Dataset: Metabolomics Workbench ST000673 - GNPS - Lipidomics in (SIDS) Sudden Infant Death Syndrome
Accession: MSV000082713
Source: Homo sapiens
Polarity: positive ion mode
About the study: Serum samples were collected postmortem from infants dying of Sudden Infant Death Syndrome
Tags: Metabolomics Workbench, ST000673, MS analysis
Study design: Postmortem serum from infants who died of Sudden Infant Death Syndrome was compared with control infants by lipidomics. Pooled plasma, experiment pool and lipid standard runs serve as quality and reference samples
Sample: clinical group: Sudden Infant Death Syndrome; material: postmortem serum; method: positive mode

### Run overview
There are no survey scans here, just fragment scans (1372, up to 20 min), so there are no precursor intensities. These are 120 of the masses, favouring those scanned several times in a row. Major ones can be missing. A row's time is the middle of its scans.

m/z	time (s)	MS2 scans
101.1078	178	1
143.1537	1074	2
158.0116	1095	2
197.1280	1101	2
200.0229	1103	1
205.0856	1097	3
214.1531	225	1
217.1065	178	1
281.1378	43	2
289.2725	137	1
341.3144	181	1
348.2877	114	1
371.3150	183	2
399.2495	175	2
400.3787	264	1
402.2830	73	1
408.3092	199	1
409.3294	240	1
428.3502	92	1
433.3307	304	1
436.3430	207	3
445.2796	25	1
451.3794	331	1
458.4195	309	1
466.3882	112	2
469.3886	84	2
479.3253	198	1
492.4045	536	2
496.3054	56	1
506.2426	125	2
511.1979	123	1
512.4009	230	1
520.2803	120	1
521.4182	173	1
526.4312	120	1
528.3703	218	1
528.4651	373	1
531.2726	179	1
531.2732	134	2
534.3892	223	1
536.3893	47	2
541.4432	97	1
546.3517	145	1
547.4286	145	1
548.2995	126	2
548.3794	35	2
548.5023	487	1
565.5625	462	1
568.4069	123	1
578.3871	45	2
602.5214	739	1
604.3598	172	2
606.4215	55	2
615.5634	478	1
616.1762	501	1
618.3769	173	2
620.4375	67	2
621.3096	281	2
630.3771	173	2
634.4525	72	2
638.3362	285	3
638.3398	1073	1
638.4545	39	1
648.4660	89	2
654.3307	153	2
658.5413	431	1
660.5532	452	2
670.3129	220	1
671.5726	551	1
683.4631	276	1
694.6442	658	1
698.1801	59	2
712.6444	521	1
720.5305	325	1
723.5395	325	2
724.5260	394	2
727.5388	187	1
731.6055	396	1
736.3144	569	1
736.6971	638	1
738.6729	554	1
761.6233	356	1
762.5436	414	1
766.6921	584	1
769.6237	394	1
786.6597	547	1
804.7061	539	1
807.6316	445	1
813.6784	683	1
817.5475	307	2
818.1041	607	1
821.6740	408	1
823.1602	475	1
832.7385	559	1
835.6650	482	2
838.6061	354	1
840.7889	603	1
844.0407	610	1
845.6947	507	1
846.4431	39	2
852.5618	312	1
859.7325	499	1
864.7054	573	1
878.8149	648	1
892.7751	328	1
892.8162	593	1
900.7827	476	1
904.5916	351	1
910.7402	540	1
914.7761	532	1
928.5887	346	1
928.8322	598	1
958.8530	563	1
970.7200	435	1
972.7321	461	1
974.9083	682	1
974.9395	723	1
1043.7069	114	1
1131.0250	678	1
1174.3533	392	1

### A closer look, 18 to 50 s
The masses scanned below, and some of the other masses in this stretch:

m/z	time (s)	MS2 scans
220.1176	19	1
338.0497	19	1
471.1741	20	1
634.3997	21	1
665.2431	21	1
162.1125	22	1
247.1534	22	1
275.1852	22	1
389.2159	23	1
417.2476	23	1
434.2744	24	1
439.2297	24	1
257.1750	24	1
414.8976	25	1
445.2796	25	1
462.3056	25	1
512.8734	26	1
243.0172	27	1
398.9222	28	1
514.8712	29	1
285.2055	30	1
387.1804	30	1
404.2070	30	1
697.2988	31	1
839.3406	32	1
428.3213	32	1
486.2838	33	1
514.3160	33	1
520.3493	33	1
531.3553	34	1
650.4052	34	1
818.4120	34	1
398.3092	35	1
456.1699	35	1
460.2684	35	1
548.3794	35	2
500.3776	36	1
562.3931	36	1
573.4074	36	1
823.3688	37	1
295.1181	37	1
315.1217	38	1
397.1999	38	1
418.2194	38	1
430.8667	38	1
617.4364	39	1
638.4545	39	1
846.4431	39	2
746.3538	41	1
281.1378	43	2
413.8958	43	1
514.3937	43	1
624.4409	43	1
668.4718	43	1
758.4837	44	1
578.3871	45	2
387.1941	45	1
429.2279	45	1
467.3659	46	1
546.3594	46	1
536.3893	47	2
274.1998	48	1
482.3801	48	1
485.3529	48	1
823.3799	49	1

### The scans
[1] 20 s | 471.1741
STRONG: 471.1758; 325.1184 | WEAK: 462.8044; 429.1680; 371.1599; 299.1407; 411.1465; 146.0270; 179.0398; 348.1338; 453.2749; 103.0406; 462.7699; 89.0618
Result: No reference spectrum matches. Formula: undetermined. Neutral losses: C6H10O4 to 325.1184.

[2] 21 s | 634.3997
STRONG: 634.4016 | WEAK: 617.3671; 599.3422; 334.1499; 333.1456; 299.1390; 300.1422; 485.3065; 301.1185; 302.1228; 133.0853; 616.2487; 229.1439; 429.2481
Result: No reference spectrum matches. Formula: undetermined.

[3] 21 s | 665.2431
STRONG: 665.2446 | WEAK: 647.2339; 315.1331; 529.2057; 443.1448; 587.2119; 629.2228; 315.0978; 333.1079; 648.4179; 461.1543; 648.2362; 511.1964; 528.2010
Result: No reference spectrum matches. Formula: undetermined. Neutral losses: H2O to 647.2339, 2 H2O to 629.2228.

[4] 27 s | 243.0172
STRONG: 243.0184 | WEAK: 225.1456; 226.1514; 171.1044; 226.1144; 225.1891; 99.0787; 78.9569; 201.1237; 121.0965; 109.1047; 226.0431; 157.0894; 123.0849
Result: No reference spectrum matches. Formula: undetermined.

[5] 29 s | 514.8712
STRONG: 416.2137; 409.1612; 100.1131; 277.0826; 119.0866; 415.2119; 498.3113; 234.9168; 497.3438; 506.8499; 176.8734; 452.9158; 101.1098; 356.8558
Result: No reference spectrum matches. Formula: undetermined. Low-mass fragments fit 119.0866 C9H11+, 100.1131 C6H14N+.

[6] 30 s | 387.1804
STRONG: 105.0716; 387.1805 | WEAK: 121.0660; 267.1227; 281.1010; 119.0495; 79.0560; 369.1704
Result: C22H27O6+; most likely C22H26O6 as [M+H]+. No structure assigned.

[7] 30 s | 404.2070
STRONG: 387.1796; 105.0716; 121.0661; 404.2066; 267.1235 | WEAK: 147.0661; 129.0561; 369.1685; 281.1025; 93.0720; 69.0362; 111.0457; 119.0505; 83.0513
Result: Elutes with scan 6, and together they fit one molecule, C22H26O6, as [M+H]+ there and [M+NH4]+ here. The ion is then C22H30NO6+.

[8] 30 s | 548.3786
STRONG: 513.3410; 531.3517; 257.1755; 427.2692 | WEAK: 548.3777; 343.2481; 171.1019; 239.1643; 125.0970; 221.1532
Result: C28H54NO9+; most likely C28H50O9 as [M+NH4]+. No structure assigned.
Fragment ions: 171.1019 C9H15O3+ | 257.1755 C14H25O4+ | 343.2481 C19H35O5+ | 513.3410 C28H49O8+ (loss of H2O + NH3) | 531.3517 C28H51O9+ (loss of NH3) | 548.3777 C28H54NO9+ (precursor)

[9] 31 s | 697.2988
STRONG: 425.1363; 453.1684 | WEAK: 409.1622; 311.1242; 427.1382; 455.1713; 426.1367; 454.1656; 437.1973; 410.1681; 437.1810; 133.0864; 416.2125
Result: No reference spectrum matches. Ranked ion formulas (unconfirmed): C34H50O13P+, score 0.11.

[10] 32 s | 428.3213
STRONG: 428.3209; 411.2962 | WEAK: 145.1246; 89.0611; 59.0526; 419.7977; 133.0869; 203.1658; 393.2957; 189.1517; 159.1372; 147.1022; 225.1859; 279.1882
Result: Tentative composition C20H46NO8+.
Fragment ions: 133.0869 C6H13O3+ | 147.1022 C7H15O3+ | 159.1372 C9H19O2+ | 203.1658 C11H23O3+ | 225.1859 C14H25O2+ | 411.2962 C20H43O8+ (loss of NH3) | 428.3209 C20H46NO8+ (precursor)
Chance of each structure for C20H42O8 [M+NH4]+: CCCCOCCOCCOCCOCCOCCOCCOCCOCC 0.52 | other 0.48

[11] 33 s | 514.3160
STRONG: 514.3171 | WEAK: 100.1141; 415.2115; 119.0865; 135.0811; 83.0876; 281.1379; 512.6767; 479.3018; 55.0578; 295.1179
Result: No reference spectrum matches. Formula: undetermined. Low-mass fragments fit 135.0811 C9H11O+, 119.0865 C9H11+.

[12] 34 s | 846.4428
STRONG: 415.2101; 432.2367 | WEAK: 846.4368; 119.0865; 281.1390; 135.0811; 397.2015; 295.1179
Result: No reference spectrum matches. Formula: undetermined. Low-mass fragments fit 135.0811 C9H11O+, 119.0865 C9H11+.

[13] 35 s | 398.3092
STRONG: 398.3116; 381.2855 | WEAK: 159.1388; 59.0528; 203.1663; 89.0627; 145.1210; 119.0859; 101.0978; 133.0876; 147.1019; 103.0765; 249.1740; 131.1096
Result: C19H44NO7+; most likely C19H40O7 as [M+NH4]+. No structure assigned.
Fragment ions: 119.0859 C9H11+ | 147.1019 C7H15O3+ | 159.1388 C9H19O2+ | 381.2855 C19H41O7+ (loss of NH3) | 398.3116 C19H44NO7+ (precursor)
Chance of each structure for C19H40O7 [M+NH4]+: CCCCOCCOCCOCCOCCOCCOCCOCCC 0.11 | CCCCCCOCCOCCOCCOCCOCCOCCOC 0.09 | other 0.80

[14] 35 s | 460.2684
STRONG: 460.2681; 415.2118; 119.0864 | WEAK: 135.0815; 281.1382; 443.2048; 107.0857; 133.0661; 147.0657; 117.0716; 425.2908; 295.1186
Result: Tentative composition C26H38NO6+.
Fragment ions: 119.0864 C9H11+ | 135.0815 C9H11O+ | 281.1382 C15H21O5+ | 415.2118 C24H31O6+ (loss of C2H7N) | 460.2681 C26H38NO6+ (precursor)

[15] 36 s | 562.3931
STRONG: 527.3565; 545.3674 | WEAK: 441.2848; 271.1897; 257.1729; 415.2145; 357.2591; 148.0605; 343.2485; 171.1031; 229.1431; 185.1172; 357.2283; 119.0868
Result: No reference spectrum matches. Formula: undetermined. Neutral losses: NH3 to 545.3674, H2O + NH3 to 527.3565.

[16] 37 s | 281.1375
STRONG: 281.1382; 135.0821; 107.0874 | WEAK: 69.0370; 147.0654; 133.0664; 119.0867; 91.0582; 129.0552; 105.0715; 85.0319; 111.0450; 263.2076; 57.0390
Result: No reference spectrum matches. Formula: undetermined. Low-mass fragments fit 129.0552 C6H9O3+, 119.0867 C9H11+, 111.0450 C6H7O2+.

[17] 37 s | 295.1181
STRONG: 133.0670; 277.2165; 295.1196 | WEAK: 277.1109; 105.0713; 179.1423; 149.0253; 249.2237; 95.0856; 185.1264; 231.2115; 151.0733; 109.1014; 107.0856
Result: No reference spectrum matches. Formula: undetermined. Neutral losses: C6H10O5 to 133.0670. Low-mass fragments fit 109.1014 C8H13+, 107.0856 C8H11+, 95.0856 C7H11+.

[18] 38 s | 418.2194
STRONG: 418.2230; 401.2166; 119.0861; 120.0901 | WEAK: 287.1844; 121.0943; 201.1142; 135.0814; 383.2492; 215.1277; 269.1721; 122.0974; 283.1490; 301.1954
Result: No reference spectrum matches. Ranked ion formulas (unconfirmed): C18H32N3O8+, score 0.19. Low-mass fragments fit 119.0861 C9H11+.

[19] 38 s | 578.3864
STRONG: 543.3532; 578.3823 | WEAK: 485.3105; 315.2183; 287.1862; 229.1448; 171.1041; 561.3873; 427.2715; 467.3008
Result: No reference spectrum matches. Formula: undetermined.

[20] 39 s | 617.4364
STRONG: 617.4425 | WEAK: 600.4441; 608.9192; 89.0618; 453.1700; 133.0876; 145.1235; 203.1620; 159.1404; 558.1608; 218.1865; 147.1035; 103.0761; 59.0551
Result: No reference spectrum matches. Formula: undetermined. Low-mass fragments fit 145.1235 C8H17O2+, 103.0761 C5H11O2+.

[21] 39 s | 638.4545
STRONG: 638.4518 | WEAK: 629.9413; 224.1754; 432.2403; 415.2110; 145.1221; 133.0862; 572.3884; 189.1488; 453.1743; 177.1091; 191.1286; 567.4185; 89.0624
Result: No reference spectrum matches. Formula: undetermined.

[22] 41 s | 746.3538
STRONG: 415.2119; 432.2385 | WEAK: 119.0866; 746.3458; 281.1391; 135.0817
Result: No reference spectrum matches. Ranked ion formulas (unconfirmed): C42H52NO11+, score 0.26. Low-mass fragments fit 119.0866 C9H11+.

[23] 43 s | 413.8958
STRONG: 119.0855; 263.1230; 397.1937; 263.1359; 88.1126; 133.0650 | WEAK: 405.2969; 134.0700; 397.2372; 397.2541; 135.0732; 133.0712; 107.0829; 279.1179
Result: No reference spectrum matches. Formula: undetermined. Low-mass fragments fit 119.0855 C9H11+, 88.1126 C5H14N+.

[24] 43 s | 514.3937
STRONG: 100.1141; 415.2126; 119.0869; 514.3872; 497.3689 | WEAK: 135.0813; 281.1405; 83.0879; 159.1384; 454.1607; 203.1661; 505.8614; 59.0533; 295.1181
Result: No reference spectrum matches. Formula: undetermined. Neutral losses: NH3 to 497.3689. Low-mass fragments fit 135.0813 C9H11O+.

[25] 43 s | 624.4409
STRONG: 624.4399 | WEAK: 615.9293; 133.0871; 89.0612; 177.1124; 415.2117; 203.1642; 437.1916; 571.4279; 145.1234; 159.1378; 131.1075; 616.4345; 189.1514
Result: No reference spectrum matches. Formula: undetermined. Low-mass fragments fit 145.1234 C8H17O2+, 133.0871 C6H13O3+, 131.1075 C7H15O2+.

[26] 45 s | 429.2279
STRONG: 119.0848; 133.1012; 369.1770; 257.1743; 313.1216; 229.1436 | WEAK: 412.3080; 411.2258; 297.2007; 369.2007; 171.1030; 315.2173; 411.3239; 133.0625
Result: Tentative composition C25H33O6+. A better scan would help confirm this.
Fragment ions: 119.0848 C9H11+ | 133.1012 C10H13+ | 229.1436 C12H21O4+ | 257.1743 C14H25O4+ | 313.1216 C22H17O2+
Chance of each structure for C25H32O6 [M+H]+: Cc1ccc(C2OC3COC(c4ccc(C(C)C)cc4)OC3C(C(O)CO)O2)cc1C 0.07 | Cc1ccc(C2OCC3OC(c4ccc(C(C)C)cc4)OC(C(O)CO)C3O2)cc1C 0.04 | other 0.89

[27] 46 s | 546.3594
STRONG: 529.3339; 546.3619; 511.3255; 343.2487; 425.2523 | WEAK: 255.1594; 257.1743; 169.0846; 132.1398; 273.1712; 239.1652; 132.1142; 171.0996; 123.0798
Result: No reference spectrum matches. Formula: undetermined. Neutral losses: NH3 to 529.3339, H2O + NH3 to 511.3255. Low-mass fragments fit 132.1142 C5H14N3O+.

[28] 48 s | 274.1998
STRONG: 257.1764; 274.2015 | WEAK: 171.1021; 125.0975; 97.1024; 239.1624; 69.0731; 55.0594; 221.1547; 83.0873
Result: C14H28NO4+; most likely C14H24O4 as [M+NH4]+. No structure assigned.
Fragment ions: 97.1024 C7H13+ | 171.1021 C9H15O3+ | 257.1764 C14H25O4+ (loss of NH3) | 274.2015 C14H28NO4+ (precursor)
Chance of each structure for C14H24O4 [M+NH4]+: 1,7-dioxacyclohexadecane-8,16-dione, O=C1CCCCCCCC(=O)OCCCCCO1 0.46 | 3,3-dimethyl-1,5-dioxacyclotetradecane-6,14-dione, CC1(C)COC(=O)CCCCCCCC(=O)OC1 0.21 | 1,4-dioxacyclohexadecane-5,16-dione, O=C1CCCCCCCCCCC(=O)OCCO1 0.04 | 2,3-dimethyl-1,4-dioxacyclotetradecane-5,14-dione, CC1OC(=O)CCCCCCCCC(=O)OC1C 0.03 | other 0.26

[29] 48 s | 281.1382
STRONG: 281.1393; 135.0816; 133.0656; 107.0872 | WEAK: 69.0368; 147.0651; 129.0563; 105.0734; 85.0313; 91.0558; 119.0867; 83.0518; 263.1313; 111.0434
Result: Composition C15H21O5+; not identified further.
Fragment ions: 111.0434 C6H7O2+ | 119.0867 C9H11+ | 133.0656 C9H9O+ | 135.0816 C9H11O+ | 147.0651 C6H11O4+ | 281.1393 C15H21O5+ (precursor)

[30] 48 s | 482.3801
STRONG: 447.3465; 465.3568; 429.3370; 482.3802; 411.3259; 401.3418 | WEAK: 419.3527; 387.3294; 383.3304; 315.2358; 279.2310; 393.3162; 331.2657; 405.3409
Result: C28H52NO5+; most likely C28H48O5 as [M+NH4]+. No structure assigned.
Fragment ions: 279.2310 C18H31O2+ | 383.3304 C27H43O+ | 393.3162 C28H41O+ | 401.3418 C27H45O2+ | 411.3259 C28H43O2+ | 419.3527 C27H47O3+ (loss of CH5NO2) | 429.3370 C28H45O3+ (loss of 2 H2O + NH3) | 447.3465 C28H47O4+ (loss of H2O + NH3) | 465.3568 C28H49O5+ (loss of NH3) | 482.3802 C28H52NO5+ (precursor)

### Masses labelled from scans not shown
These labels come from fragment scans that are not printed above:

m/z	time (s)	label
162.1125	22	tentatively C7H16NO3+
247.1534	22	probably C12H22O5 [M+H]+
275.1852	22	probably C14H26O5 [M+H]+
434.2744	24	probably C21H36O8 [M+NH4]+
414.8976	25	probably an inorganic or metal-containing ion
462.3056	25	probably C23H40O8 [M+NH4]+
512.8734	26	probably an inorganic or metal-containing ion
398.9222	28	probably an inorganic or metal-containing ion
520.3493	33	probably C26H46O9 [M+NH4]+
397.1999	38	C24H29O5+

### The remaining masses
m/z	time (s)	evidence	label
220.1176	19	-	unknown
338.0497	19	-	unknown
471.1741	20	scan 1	unknown
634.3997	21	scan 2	unknown
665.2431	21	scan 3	unknown
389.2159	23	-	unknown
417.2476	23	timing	probably [M+H]+ of the molecule that gives 434.2744 (C21H36O8)
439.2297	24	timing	probably [M+Na]+ of the molecule that gives 434.2744 (C21H36O8)
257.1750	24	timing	probably [M+H-H2O]+ of the molecule that gives 275.1852 (C14H26O5)
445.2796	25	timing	probably [M+H]+ of the molecule that gives 462.3056 (C23H40O8)
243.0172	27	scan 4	unknown
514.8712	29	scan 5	unknown
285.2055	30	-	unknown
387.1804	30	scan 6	probably C22H26O6 [M+H]+
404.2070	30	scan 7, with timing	probably [M+NH4]+ of the molecule that gives 387.1804 (C22H26O6)
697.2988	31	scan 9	unknown
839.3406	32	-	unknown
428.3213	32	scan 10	tentatively C20H46NO8+
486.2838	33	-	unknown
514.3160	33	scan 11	unknown
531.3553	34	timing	probably [M+H]+ of the molecule that gives 548.3794 (C28H50O9)
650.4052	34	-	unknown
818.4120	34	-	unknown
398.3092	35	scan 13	probably C19H40O7 [M+NH4]+
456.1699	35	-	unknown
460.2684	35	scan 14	tentatively C26H38NO6+
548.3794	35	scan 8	probably C28H50O9 [M+NH4]+
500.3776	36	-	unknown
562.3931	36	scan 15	unknown
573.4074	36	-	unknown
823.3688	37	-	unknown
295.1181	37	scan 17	unknown
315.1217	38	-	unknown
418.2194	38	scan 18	unknown
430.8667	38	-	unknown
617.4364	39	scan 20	unknown
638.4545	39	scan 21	unknown
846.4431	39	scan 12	unknown
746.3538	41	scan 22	unknown
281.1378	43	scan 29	C15H21O5+
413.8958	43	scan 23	unknown
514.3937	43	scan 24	unknown
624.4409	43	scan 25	unknown
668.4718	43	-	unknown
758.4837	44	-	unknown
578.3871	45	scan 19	unknown
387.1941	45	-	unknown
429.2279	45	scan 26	tentatively C25H33O6+
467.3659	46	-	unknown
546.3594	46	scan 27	unknown
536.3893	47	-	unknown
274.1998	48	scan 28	probably C14H24O4 [M+NH4]+
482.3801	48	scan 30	probably C28H48O5 [M+NH4]+
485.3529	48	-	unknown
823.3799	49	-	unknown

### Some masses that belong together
- At 22 s, 2 masses probably come from one molecule, C14H26O5: 275.1852 [M+H]+ and 257.1750 [M+H-H2O]+.
- At 24 s, 3 masses probably come from one molecule, C21H36O8: 434.2744 [M+NH4]+, 417.2476 [M+H]+ and 439.2297 [M+Na]+.
- At 25 s, 2 masses probably come from one molecule, C23H40O8: 462.3056 [M+NH4]+ and 445.2796 [M+H]+.
- At 30 s, 2 masses probably come from one molecule, C22H26O6: 387.1804 [M+H]+ and 404.2070 [M+NH4]+.
- At 35 s, 2 masses probably come from one molecule, C28H50O9: 548.3794 [M+NH4]+ and 531.3553 [M+H]+.